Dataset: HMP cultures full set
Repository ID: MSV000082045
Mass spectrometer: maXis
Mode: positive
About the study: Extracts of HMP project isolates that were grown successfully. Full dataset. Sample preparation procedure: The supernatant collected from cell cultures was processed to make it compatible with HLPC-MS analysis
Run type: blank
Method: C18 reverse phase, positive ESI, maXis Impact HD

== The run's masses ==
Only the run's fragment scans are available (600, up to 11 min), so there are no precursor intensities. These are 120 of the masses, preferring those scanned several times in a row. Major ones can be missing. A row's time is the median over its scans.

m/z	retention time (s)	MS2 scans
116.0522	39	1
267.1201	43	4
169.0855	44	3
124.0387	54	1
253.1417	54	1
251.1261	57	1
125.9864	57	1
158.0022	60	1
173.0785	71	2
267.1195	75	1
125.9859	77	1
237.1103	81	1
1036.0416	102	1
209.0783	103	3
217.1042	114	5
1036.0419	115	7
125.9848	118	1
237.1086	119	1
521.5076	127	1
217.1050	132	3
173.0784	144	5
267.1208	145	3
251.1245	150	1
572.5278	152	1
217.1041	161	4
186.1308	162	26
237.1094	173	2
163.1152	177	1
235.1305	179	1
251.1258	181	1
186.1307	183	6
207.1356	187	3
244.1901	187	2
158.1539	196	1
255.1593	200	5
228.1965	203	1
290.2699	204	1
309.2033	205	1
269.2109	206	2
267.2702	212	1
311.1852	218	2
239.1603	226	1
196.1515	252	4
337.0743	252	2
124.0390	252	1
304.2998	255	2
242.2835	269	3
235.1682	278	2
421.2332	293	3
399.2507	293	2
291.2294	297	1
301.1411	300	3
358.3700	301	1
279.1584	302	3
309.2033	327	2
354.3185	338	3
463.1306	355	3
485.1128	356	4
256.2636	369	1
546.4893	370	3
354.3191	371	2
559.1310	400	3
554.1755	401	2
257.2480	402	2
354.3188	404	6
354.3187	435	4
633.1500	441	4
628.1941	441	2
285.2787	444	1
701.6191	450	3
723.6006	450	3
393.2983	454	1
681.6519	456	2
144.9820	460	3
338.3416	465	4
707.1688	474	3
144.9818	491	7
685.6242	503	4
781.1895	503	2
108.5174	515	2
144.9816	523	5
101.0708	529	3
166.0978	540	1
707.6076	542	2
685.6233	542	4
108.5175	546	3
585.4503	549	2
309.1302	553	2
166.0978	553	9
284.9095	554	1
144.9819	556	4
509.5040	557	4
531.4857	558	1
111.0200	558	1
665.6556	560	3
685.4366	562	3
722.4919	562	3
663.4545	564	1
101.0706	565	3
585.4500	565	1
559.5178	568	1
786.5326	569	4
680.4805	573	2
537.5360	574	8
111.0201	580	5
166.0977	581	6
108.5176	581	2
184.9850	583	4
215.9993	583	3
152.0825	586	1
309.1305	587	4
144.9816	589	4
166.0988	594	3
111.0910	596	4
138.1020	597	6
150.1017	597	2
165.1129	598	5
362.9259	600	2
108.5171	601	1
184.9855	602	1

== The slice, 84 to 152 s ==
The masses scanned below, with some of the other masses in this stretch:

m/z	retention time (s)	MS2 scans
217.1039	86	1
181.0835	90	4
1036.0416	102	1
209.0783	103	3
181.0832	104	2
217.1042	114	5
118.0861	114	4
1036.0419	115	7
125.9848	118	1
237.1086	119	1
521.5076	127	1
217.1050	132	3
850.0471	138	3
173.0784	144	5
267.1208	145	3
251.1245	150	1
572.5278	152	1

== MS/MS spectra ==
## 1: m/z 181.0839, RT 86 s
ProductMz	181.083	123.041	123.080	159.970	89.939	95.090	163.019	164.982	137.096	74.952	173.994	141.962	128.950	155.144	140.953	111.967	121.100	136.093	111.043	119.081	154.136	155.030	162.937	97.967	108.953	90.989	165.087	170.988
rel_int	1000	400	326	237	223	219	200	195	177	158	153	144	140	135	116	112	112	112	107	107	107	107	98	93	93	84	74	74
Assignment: Low-mass fragments fit 121.100 C9H13+.

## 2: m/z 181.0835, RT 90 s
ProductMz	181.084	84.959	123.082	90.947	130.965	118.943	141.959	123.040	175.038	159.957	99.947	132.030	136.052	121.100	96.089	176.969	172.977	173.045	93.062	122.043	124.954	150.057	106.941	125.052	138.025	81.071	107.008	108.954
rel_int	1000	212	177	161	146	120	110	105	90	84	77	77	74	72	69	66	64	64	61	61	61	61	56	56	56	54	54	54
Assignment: Tentative composition C8H14NaO3+. The call may need more than this one scan.

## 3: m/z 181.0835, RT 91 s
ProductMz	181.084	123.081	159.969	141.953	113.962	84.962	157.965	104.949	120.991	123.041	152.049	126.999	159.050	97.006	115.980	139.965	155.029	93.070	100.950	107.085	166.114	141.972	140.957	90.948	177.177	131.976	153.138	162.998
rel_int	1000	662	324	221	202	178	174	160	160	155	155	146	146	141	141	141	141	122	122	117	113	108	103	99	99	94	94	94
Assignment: Tentative composition C8H14NaO3+. The call may need more than this one scan. Much of the strong signal is not assigned to this ion.

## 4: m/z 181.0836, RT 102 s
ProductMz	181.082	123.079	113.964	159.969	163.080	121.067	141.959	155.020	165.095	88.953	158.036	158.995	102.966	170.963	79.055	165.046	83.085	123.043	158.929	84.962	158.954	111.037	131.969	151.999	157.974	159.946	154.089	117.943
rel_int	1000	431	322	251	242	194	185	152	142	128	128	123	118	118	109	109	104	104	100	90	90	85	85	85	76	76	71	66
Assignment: Tentative composition C8H14NaO3+. The call may need more than this one scan. Much of the strong signal is not assigned to this ion.

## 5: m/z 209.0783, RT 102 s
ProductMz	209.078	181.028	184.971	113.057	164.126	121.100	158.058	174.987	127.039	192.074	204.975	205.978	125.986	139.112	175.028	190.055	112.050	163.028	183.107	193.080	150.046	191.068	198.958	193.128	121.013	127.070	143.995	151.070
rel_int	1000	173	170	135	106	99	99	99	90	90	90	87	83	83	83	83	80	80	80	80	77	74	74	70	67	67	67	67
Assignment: Losses from the precursor: H2O to 191.068.

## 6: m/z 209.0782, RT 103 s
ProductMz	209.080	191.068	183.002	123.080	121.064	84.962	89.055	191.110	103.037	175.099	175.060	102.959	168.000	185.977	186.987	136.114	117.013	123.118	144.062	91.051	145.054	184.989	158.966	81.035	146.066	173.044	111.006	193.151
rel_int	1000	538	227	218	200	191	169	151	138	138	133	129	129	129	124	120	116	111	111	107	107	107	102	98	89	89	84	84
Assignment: Losses from the precursor: H2O to 191.068.

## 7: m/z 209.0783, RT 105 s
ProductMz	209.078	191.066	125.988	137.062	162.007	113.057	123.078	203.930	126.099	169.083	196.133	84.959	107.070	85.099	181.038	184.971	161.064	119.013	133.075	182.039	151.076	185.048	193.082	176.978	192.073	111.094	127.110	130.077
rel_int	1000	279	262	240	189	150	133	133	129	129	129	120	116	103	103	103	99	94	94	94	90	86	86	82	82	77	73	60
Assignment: Tentative composition C9H14NaO4+.

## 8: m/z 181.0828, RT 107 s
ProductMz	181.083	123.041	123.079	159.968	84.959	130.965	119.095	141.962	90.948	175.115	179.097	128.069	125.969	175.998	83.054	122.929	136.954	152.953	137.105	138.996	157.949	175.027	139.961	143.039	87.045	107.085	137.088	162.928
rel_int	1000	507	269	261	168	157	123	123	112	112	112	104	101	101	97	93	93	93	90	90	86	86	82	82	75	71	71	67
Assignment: Tentative composition C8H14NaO3+. The call may need more than this one scan.

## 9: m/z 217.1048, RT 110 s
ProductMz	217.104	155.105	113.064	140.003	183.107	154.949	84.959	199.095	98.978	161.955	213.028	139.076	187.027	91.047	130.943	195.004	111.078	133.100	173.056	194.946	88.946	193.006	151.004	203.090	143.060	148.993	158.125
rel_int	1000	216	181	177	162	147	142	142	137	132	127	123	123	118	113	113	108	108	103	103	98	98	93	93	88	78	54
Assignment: Low-mass fragments fit 133.100 C10H13+.

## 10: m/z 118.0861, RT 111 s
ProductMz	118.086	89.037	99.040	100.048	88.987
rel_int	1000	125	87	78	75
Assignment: Ion formula C5H12NO2+; adduct and structure open.

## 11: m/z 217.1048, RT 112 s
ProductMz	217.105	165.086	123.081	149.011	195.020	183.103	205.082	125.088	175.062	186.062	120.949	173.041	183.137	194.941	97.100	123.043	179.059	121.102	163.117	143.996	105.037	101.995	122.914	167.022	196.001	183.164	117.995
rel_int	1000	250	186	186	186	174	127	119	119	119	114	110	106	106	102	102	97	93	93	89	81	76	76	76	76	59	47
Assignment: Losses from the precursor: CH5N to 186.062.

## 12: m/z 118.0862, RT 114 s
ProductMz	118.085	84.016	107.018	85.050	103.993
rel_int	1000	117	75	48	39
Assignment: Ion formula C5H12NO2+; adduct and structure open.

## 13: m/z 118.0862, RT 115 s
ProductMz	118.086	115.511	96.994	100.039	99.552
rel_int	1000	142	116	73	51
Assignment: Tentative composition C5H12NO2+. This scan alone may not settle the call.

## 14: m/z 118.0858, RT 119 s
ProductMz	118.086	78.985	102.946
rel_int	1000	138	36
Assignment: Tentative composition C5H12NO2+. This scan alone may not settle the call.

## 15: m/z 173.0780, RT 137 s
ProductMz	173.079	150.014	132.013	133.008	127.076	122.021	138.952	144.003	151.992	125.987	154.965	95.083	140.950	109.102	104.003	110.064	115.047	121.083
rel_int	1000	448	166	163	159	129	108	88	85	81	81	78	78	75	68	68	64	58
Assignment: Unassigned.

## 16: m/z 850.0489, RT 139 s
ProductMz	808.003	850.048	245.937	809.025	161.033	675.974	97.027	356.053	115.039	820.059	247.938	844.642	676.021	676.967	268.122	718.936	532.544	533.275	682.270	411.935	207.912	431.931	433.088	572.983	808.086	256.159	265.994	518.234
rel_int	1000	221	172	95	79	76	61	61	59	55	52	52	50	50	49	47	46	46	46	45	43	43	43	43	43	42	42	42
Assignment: Losses from the precursor: C3H6 to 808.003. Low-mass fragments fit 115.039 C5H7O3+.

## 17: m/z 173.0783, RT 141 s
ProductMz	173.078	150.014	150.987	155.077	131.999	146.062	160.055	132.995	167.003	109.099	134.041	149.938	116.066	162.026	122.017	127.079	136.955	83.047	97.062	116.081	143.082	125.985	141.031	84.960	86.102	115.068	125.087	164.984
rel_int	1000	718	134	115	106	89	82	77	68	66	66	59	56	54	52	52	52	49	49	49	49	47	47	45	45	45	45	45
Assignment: Tentative composition C6H14NaO4+. The call may need more than this one scan. Much of the strong signal is not assigned to this ion.

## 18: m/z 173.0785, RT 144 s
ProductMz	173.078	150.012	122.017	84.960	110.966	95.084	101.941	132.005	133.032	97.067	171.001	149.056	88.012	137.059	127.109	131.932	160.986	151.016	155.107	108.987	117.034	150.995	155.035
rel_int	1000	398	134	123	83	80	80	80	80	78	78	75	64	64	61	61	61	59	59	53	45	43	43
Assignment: Tentative composition C6H14NaO4+. The call may need more than this one scan.

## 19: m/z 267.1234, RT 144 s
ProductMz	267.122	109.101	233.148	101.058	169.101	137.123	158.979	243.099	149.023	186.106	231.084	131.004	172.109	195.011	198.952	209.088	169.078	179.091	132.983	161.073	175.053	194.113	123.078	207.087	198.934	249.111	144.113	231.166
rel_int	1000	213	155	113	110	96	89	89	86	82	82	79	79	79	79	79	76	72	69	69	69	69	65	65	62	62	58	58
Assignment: Losses from the precursor: H2O to 249.111. Low-mass fragments fit 109.101 C8H13+.

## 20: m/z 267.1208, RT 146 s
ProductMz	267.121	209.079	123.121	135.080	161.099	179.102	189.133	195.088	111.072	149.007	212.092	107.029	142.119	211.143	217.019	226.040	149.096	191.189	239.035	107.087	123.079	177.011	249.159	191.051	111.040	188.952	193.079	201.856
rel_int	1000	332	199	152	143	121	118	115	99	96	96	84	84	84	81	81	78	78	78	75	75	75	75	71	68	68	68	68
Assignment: Tentative composition C12H20NaO5+. The call may need more than this one scan.

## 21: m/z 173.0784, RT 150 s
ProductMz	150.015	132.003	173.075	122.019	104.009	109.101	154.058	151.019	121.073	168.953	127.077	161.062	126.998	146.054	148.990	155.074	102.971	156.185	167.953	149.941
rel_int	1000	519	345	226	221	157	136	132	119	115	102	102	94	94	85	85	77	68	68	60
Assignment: Tentative composition C6H14NaO4+. The call may need more than this one scan. Much of the strong signal is not assigned to this ion.

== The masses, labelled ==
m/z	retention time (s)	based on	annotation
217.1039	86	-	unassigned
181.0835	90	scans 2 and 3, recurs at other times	tentatively C8H14NaO3+ (perhaps background, or a peak's tail)
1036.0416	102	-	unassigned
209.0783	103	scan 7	tentatively C9H14NaO4+
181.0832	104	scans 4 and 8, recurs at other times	tentatively C8H14NaO3+ (the spectrum may be mixed) (perhaps background, or a peak's tail)
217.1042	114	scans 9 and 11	unassigned
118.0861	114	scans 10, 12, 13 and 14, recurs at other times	probably C5H12NO2+ (perhaps background, or a peak's tail)
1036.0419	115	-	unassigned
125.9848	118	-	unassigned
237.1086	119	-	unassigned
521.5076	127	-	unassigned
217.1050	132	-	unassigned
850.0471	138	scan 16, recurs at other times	unassigned (perhaps background, or a peak's tail)
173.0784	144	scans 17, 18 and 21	tentatively C6H14NaO4+ (the spectrum may be mixed)
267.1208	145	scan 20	tentatively C12H20NaO5+
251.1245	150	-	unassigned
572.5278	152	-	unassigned